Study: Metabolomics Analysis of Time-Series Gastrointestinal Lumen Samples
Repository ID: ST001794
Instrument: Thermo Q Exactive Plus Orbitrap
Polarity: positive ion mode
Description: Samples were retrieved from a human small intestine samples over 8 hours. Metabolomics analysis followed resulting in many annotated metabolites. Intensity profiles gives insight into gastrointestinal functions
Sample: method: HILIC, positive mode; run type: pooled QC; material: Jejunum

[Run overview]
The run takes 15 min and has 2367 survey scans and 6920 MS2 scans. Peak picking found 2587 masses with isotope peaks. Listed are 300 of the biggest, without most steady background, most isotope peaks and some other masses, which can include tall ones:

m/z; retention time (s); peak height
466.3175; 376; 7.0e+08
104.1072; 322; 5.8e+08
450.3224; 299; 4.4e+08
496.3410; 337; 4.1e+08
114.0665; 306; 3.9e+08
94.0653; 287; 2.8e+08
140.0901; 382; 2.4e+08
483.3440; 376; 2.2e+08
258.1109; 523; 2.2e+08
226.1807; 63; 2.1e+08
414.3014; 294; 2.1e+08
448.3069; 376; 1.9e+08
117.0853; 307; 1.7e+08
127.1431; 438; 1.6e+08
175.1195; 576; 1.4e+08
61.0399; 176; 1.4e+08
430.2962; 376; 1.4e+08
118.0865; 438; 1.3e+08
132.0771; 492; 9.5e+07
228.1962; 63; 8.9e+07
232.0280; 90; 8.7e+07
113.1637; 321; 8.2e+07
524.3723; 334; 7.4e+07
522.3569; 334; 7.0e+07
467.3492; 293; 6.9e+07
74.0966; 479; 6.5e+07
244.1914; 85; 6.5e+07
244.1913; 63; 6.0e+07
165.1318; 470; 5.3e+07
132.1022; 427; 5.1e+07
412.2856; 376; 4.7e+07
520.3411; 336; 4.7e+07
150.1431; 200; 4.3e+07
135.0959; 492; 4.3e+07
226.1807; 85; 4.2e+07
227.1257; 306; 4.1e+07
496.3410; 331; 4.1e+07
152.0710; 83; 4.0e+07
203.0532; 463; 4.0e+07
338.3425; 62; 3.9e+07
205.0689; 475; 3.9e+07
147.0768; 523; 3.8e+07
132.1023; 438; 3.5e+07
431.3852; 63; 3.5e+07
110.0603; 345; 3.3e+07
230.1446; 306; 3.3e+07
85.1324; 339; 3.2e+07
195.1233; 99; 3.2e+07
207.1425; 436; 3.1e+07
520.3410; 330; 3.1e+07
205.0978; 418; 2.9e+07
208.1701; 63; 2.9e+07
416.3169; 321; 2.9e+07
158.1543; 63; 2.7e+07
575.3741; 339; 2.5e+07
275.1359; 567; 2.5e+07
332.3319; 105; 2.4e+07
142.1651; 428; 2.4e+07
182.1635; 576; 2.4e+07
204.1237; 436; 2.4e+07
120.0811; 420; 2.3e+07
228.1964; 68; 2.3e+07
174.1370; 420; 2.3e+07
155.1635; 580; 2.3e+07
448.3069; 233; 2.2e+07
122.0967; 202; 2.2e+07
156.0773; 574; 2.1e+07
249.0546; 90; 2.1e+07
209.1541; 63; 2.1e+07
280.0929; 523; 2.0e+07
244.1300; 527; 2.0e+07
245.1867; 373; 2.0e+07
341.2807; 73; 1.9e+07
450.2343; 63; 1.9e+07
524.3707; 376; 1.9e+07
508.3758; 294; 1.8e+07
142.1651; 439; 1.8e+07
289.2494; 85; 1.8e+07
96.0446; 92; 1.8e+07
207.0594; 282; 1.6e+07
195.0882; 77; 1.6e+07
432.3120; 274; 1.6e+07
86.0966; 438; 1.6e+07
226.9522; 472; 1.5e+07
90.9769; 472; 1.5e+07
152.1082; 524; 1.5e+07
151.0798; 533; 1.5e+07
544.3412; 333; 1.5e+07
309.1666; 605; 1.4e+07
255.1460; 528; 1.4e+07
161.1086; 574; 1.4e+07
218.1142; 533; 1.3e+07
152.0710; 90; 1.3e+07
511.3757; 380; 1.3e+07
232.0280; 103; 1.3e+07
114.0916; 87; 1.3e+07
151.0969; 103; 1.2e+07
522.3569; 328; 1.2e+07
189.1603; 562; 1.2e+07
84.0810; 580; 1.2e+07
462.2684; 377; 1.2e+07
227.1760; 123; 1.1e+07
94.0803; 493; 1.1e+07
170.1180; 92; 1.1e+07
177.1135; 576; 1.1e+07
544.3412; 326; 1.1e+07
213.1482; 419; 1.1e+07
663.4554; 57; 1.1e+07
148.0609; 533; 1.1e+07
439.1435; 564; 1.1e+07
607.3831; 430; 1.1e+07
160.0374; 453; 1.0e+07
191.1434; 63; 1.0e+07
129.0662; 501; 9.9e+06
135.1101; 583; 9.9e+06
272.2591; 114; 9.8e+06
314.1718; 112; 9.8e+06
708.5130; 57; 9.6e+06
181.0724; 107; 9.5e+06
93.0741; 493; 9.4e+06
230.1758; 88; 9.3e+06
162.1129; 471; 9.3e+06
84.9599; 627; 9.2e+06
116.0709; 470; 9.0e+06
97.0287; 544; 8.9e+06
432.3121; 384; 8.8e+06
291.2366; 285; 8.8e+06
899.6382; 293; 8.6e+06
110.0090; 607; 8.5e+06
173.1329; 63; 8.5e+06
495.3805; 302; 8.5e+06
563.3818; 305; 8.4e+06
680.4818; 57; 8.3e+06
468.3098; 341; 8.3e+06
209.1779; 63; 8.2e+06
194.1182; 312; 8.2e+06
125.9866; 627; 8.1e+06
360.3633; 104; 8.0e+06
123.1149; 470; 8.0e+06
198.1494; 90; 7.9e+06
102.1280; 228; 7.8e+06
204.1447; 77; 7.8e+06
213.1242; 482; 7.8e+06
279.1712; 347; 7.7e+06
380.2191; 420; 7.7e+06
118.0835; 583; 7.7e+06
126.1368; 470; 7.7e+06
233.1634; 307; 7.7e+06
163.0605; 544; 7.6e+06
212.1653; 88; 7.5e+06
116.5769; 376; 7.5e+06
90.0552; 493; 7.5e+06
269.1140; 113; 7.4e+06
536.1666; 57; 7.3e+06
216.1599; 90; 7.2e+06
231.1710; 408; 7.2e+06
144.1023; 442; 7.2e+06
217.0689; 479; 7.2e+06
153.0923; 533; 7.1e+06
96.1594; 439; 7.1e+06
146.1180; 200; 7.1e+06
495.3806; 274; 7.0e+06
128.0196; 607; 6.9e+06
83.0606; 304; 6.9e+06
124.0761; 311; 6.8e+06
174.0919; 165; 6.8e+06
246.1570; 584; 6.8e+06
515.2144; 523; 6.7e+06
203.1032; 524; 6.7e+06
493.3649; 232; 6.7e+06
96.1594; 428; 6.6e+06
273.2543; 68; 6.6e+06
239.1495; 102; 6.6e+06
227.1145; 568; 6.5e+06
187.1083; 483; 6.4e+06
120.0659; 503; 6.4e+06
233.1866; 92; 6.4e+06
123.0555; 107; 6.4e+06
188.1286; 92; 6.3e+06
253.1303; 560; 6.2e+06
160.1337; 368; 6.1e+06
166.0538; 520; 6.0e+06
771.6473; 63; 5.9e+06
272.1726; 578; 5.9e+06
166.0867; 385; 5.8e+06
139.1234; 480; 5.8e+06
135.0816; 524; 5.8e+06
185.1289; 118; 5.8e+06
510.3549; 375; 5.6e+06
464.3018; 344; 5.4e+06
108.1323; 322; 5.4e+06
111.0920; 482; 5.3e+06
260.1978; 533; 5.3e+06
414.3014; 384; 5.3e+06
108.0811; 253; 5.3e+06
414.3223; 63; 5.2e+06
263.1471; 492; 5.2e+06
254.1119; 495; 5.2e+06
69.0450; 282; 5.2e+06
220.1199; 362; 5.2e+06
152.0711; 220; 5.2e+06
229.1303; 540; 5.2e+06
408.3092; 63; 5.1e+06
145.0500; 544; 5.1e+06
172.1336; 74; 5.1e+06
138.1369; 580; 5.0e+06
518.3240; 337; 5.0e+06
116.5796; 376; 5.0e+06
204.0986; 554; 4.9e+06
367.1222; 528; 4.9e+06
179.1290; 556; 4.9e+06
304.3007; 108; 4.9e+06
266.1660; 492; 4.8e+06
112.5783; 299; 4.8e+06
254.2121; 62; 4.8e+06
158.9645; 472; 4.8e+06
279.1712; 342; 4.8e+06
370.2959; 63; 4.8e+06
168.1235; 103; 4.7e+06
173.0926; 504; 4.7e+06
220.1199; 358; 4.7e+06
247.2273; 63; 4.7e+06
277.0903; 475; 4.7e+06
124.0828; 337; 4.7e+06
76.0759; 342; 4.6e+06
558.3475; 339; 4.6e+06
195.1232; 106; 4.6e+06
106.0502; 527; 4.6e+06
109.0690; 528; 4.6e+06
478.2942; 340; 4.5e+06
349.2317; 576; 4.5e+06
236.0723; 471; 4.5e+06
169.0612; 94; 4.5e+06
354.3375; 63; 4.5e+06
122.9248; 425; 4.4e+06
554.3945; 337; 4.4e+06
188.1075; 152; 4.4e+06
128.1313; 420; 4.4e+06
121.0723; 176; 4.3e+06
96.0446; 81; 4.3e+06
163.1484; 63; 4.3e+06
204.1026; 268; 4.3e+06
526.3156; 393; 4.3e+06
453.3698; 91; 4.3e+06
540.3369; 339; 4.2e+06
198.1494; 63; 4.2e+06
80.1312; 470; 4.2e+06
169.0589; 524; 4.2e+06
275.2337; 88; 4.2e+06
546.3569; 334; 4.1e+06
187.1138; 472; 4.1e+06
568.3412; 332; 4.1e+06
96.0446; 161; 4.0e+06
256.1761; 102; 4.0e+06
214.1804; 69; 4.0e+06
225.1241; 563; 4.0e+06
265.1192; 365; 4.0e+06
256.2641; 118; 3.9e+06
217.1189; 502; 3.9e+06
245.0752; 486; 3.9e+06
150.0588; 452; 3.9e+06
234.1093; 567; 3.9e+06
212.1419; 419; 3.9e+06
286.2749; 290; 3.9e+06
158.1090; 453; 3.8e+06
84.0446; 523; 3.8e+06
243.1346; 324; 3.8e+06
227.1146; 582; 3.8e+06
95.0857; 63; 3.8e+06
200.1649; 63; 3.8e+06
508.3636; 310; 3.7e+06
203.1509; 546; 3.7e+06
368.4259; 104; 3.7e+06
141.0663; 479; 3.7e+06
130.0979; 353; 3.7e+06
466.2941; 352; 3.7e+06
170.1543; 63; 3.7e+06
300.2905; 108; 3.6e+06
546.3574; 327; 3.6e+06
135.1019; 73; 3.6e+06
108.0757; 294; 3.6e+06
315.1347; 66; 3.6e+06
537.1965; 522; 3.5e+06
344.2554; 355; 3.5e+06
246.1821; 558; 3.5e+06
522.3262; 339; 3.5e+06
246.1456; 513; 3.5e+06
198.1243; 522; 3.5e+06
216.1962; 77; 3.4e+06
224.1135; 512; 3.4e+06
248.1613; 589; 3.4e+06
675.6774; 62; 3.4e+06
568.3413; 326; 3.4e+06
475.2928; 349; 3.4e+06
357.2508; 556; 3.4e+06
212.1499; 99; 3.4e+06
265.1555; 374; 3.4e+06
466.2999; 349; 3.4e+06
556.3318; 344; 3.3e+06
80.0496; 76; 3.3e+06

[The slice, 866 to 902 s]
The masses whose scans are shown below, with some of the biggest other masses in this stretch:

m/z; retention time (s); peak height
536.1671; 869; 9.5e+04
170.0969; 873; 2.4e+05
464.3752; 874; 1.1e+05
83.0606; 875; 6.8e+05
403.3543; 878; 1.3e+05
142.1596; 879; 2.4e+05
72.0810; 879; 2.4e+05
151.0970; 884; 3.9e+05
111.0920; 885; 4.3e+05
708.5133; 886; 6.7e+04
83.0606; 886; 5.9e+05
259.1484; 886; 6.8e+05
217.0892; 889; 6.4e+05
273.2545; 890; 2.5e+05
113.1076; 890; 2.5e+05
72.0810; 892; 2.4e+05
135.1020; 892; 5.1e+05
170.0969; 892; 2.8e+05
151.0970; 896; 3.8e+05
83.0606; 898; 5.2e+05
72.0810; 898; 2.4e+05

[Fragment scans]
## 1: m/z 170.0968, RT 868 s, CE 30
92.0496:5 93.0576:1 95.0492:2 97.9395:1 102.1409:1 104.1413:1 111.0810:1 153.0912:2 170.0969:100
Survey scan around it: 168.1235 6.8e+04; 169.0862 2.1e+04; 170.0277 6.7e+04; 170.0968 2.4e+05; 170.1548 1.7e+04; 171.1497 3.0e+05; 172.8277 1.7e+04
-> Ion formula C12H12N+; adduct and structure open.

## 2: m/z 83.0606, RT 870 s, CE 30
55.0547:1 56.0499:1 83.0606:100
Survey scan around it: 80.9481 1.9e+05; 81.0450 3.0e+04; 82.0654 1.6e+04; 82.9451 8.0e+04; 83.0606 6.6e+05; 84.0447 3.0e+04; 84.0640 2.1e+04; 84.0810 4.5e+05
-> C4H7N2+; most likely C4H6N2 as [M+H]+. No structure assigned.
Chance of each structure for C4H6N2 [M+H]+:
  Fomepizole, Cc1cn[nH]c1 35%
  4-methylimidazole, Cc1cnc[nH]1 5%
  N-methylpyrazole, Cn1cccn1 4%
  5-methyl-1H-pyrazole, Cc1ccn[nH]1 3%
  1-Methylimidazole, Cn1ccnc1 3%
  none of these 50%
Peak assignments:
  83.0606 = precursor
  56.0499 = C3H6N+ (loss of HCN)

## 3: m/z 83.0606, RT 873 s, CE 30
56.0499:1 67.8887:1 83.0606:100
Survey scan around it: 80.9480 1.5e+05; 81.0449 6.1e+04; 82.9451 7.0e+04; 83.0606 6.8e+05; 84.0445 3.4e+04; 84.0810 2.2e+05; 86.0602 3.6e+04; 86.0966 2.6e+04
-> C4H7N2+; most likely C4H6N2 as [M+H]+. No structure assigned. A better scan would help confirm this.
Chance of each structure for C4H6N2 [M+H]+:
  Fomepizole, Cc1cn[nH]c1 28%
  4-methylimidazole, Cc1cnc[nH]1 5%
  N-methylpyrazole, Cn1cccn1 4%
  none of these 63%
Peak assignments:
  83.0606 = precursor
  56.0499 = C3H6N+ (loss of HCN)

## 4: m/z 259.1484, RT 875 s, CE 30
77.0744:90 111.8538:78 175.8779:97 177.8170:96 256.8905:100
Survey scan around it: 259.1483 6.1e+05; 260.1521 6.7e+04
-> Likely inorganic or metal-containing ion. A better scan would help confirm this.

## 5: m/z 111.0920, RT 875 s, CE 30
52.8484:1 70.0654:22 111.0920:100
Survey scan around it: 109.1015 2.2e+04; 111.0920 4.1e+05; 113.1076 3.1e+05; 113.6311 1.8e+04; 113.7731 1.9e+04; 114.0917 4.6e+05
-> Ion formula C6H11N2+; adduct and structure open. A better scan would help confirm this.
Peak assignments:
  111.0920 = precursor
  70.0654 = C4H8N+ (loss of C2H3N)

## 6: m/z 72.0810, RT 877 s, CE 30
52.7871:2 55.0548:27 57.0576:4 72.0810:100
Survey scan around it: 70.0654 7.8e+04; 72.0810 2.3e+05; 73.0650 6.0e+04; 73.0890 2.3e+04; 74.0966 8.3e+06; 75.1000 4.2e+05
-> Ion formula C4H10N+; adduct and structure open.
Peak assignments:
  72.0810 = precursor
  55.0548 = C4H7+ (loss of NH3)

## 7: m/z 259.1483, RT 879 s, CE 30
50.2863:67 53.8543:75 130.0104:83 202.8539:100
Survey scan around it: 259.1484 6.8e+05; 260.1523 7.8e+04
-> Likely inorganic or metal-containing ion. A better scan would help confirm this.

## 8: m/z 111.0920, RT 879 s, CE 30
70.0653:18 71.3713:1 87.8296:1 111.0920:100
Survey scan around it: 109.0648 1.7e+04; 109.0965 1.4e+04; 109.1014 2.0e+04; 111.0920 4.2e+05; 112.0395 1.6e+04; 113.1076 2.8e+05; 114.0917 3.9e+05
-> Ion formula C6H11N2+; adduct and structure open. A better scan would help confirm this.
Peak assignments:
  111.0920 = precursor
  70.0653 = C4H8N+ (loss of C2H3N)

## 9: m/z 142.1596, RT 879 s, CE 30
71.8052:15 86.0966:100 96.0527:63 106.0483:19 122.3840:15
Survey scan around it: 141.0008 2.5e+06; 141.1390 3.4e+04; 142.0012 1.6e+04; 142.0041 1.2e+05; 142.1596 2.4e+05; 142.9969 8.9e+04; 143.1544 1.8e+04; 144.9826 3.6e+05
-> Ion formula C9H20N+; adduct and structure open. Some main peaks are unassigned, so the spectrum may be mixed.

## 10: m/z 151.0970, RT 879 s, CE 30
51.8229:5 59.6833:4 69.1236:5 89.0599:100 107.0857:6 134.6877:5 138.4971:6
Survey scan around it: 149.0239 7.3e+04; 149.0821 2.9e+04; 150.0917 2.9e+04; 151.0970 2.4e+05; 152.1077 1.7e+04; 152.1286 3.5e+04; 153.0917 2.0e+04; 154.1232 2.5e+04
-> Likely Triethylene glycol, OCCOCCOCCO (C6H14O4, [M+H]+). A better scan would help confirm this.
Chance of each structure for C6H14O4 [M+H]+:
  Triethylene glycol, OCCOCCOCCO 74%
  none of these 26%
Peak assignments:
  89.0599 = C4H9O2+ (loss of C2H6O2)

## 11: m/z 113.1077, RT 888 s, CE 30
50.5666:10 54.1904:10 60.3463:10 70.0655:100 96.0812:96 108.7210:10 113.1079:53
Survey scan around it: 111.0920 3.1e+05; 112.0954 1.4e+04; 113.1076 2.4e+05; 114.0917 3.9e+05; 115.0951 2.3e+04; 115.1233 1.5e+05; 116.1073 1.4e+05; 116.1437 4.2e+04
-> Ion formula C6H13N2+; adduct and structure open.
Chance of each structure for C6H12N2 [M+H]+:
  2,4,5-trimethyl-2,3-dihydro-1H-imidazole, CC1=C(C)NC(C)N1 9%
  5,6-dimethyl-1,2,3,6-tetrahydropyrazine, CC1=NCCNC1C 9%
  1,2,3,6,7,8-hexahydro-1,4-diazocine, C1=NCCNCCC1 7%
  1-[(2R)-pyrrolidin-2-yl]ethanimine, CC(=N)C1CCCN1 3%
  none of these 72%
Peak assignments:
  113.1079 = precursor
  96.0812 = C6H10N+ (loss of NH3)
  70.0655 = C4H8N+ (loss of C2H5N)

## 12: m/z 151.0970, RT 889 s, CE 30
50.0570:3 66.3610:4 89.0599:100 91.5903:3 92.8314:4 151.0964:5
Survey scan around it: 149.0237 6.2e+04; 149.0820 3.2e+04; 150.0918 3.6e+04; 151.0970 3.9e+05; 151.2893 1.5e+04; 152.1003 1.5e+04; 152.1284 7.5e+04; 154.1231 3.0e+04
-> C6H15O4+; most likely C6H14O4 as [M+H]+. No structure assigned. A better scan would help confirm this.
Chance of each structure for C6H14O4 [M+H]+:
  Triethylene glycol, OCCOCCOCCO 37%
  none of these 63%
Peak assignments:
  151.0964 = precursor
  89.0599 = C4H9O2+ (loss of C2H6O2)

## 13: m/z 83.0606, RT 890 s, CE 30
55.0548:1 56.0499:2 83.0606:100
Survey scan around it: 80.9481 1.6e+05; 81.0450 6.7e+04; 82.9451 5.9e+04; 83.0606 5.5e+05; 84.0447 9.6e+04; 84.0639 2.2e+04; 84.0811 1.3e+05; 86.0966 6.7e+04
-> C4H7N2+; most likely C4H6N2 as [M+H]+. No structure assigned. A better scan would help confirm this.
Chance of each structure for C4H6N2 [M+H]+:
  Fomepizole, Cc1cn[nH]c1 31%
  4-methylimidazole, Cc1cnc[nH]1 5%
  N-methylpyrazole, Cn1cccn1 3%
  5-methyl-1H-pyrazole, Cc1ccn[nH]1 3%
  1-Methylimidazole, Cn1ccnc1 3%
  none of these 55%
Peak assignments:
  83.0606 = precursor
  56.0499 = C3H6N+ (loss of HCN)

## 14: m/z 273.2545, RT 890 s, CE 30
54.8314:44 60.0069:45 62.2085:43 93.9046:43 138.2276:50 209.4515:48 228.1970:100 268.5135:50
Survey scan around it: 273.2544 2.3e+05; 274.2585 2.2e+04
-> Ion formula probably C15H33N2O2+. A better scan would help confirm this. Some main peaks are unassigned, so the spectrum may be mixed.

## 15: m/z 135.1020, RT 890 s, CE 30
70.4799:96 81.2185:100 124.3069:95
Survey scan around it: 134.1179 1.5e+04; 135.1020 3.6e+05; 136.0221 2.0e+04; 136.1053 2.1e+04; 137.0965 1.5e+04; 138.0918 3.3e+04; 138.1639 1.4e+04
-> Ion formula C6H15O3+; adduct and structure open. A better scan would help confirm this. Some main peaks are unassigned, so the spectrum may be mixed.

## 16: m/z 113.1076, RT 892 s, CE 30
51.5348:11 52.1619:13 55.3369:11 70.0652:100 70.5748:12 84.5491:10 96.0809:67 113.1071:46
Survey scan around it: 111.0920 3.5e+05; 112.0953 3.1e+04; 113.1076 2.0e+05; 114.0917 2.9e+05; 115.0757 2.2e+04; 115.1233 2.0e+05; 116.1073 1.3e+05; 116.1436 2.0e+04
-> C6H13N2+; most likely C6H12N2 as [M+H]+. No structure assigned.
Peak assignments:
  113.1071 = precursor
  96.0809 = C6H10N+ (loss of NH3)
  70.0652 = C4H8N+ (loss of C2H5N)

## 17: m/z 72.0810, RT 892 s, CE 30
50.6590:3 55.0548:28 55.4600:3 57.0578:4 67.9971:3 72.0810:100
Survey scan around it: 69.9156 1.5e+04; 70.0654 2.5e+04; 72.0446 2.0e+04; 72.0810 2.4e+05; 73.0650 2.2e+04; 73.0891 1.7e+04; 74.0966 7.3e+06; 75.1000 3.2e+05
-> Ion formula C4H10N+; adduct and structure open.
Peak assignments:
  72.0810 = precursor
  55.0548 = C4H7+ (loss of NH3)

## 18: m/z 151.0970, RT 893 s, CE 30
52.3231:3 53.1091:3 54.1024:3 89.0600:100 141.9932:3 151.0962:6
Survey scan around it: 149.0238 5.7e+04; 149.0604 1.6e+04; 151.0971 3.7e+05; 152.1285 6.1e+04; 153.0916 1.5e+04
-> Ion formula C6H15O4+; adduct and structure open. A better scan would help confirm this.
Chance of each structure for C6H14O4 [M+H]+:
  Triethylene glycol, OCCOCCOCCO 19%
  none of these 81%
Peak assignments:
  151.0962 = precursor
  89.0600 = C4H9O2+ (loss of C2H6O2)

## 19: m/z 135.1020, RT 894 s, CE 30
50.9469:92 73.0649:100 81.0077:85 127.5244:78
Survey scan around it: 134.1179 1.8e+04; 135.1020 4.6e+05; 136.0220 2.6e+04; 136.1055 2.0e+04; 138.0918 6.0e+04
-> C6H15O3+; most likely C6H14O3 as [M+H]+. No structure assigned. Some main peaks are unassigned, so the spectrum may be mixed.

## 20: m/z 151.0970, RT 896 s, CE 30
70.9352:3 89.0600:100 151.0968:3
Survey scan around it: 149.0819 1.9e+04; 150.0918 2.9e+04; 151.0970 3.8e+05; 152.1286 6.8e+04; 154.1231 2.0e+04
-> C6H15O4+; most likely C6H14O4 as [M+H]+. No structure assigned. A better scan would help confirm this.
Chance of each structure for C6H14O4 [M+H]+:
  Triethylene glycol, OCCOCCOCCO 19%
  none of these 81%
Peak assignments:
  151.0968 = precursor
  89.0600 = C4H9O2+ (loss of C2H6O2)

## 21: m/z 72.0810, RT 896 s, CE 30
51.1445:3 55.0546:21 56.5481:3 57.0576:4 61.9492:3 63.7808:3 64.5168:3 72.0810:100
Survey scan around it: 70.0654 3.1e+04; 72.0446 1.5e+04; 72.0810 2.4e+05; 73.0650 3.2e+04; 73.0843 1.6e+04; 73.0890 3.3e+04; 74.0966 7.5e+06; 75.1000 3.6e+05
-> Ion formula C4H10N+; adduct and structure open.
Peak assignments:
  72.0810 = precursor
  55.0546 = C4H7+ (loss of NH3)

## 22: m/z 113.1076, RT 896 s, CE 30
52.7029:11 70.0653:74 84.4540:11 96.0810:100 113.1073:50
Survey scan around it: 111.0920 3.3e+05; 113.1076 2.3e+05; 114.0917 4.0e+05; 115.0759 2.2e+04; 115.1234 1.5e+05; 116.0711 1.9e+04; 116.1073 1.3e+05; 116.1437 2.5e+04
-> Ion formula C6H13N2+; adduct and structure open.
Chance of each structure for C6H12N2 [M+H]+:
  2,4,5-trimethyl-2,3-dihydro-1H-imidazole, CC1=C(C)NC(C)N1 9%
  5,6-dimethyl-1,2,3,6-tetrahydropyrazine, CC1=NCCNC1C 9%
  1,2,3,6,7,8-hexahydro-1,4-diazocine, C1=NCCNCCC1 7%
  1-[(2R)-pyrrolidin-2-yl]ethanimine, CC(=N)C1CCCN1 3%
  none of these 72%
Peak assignments:
  113.1073 = precursor
  96.0810 = C6H10N+ (loss of NH3)
  70.0653 = C4H8N+ (loss of C2H5N)

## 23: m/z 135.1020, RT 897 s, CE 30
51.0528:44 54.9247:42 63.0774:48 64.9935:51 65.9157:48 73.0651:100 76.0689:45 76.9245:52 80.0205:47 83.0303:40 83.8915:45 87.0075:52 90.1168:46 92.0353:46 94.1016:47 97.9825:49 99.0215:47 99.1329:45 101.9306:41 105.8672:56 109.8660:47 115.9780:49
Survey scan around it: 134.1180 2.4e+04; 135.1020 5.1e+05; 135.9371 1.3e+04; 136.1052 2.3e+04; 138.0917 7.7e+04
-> Ion formula probably C6H15O3+. Some main peaks are unassigned, so the spectrum may be mixed.

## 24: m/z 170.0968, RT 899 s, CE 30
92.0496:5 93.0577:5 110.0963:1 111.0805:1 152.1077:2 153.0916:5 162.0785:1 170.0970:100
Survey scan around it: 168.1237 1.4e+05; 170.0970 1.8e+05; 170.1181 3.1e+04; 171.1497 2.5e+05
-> Ion formula C12H12N+; adduct and structure open.

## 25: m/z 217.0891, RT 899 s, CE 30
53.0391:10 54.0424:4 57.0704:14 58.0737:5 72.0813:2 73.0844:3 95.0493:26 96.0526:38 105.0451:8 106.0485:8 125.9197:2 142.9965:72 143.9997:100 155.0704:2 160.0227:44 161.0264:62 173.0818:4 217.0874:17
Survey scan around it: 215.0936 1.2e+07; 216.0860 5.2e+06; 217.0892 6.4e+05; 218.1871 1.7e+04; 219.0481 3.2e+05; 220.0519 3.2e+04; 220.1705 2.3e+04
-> Probably not a sample metabolite as such: magnesium adduct ion, MgC4H16N3O4Na+.

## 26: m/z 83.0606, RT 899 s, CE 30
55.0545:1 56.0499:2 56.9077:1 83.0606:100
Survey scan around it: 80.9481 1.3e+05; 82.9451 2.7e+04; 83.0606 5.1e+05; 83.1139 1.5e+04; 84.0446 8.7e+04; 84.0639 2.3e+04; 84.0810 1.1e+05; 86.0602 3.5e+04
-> C4H7N2+; most likely C4H6N2 as [M+H]+. No structure assigned.
Chance of each structure for C4H6N2 [M+H]+:
  Fomepizole, Cc1cn[nH]c1 33%
  2-Methylimidazole, Cc1ncc[nH]1 5%
  1-Methylimidazole, Cn1ccnc1 5%
  none of these 57%
Peak assignments:
  83.0606 = precursor
  56.0499 = C3H6N+ (loss of HCN)

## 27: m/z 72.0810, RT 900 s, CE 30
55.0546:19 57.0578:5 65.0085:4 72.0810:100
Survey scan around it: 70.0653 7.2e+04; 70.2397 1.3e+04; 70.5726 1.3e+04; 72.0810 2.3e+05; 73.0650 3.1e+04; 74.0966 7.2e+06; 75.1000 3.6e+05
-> Ion formula C4H10N+; adduct and structure open.
Peak assignments:
  72.0810 = precursor
  55.0546 = C4H7+ (loss of NH3)

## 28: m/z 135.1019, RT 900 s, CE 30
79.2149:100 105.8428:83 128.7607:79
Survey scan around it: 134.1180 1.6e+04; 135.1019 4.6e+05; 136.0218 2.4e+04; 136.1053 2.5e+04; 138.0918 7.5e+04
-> Ion formula probably C6H15O3+. A better scan would help confirm this. Some main peaks are unassigned, so the spectrum may be mixed.

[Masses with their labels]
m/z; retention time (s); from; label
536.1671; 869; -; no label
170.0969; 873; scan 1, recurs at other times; probably C12H12N+ (perhaps background, or a peak's tail)
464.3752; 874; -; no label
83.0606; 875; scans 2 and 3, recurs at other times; probably C4H6N2 [M+H]+ (perhaps background, or a peak's tail)
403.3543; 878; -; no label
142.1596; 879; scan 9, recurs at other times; probably C9H20N+ (the spectrum may be mixed) (perhaps background, or a peak's tail)
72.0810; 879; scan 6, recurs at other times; C4H10N+ (perhaps background, or a peak's tail)
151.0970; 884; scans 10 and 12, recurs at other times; likely Triethylene glycol, C6H14O4 [M+H]+, usually a lab contaminant (perhaps background, or a peak's tail)
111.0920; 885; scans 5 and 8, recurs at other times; probably C6H11N2+ (perhaps background, or a peak's tail)
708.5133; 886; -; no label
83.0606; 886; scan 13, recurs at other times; probably C4H6N2 [M+H]+ (perhaps background, or a peak's tail)
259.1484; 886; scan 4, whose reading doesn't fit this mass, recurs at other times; no label (perhaps background, or a peak's tail)
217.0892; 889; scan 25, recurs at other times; probably a magnesium adduct ion (perhaps background, or a peak's tail)
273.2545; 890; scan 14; tentatively C15H33N2O2+ (the spectrum may be mixed)
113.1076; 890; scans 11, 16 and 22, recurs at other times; probably C6H12N2 [M+H]+ (perhaps background, or a peak's tail)
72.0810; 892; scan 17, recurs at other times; C4H10N+ (perhaps background, or a peak's tail)
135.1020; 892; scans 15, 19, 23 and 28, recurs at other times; probably C6H14O3 [M+H]+ (the spectrum may be mixed) (perhaps background, or a peak's tail)
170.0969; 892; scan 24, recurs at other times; probably C12H12N+ (perhaps background, or a peak's tail)
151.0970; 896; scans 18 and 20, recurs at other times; probably C6H14O4 [M+H]+ (perhaps background, or a peak's tail)
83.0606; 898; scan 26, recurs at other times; probably C4H6N2 [M+H]+ (perhaps background, or a peak's tail)
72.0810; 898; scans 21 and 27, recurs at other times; C4H10N+ (perhaps background, or a peak's tail)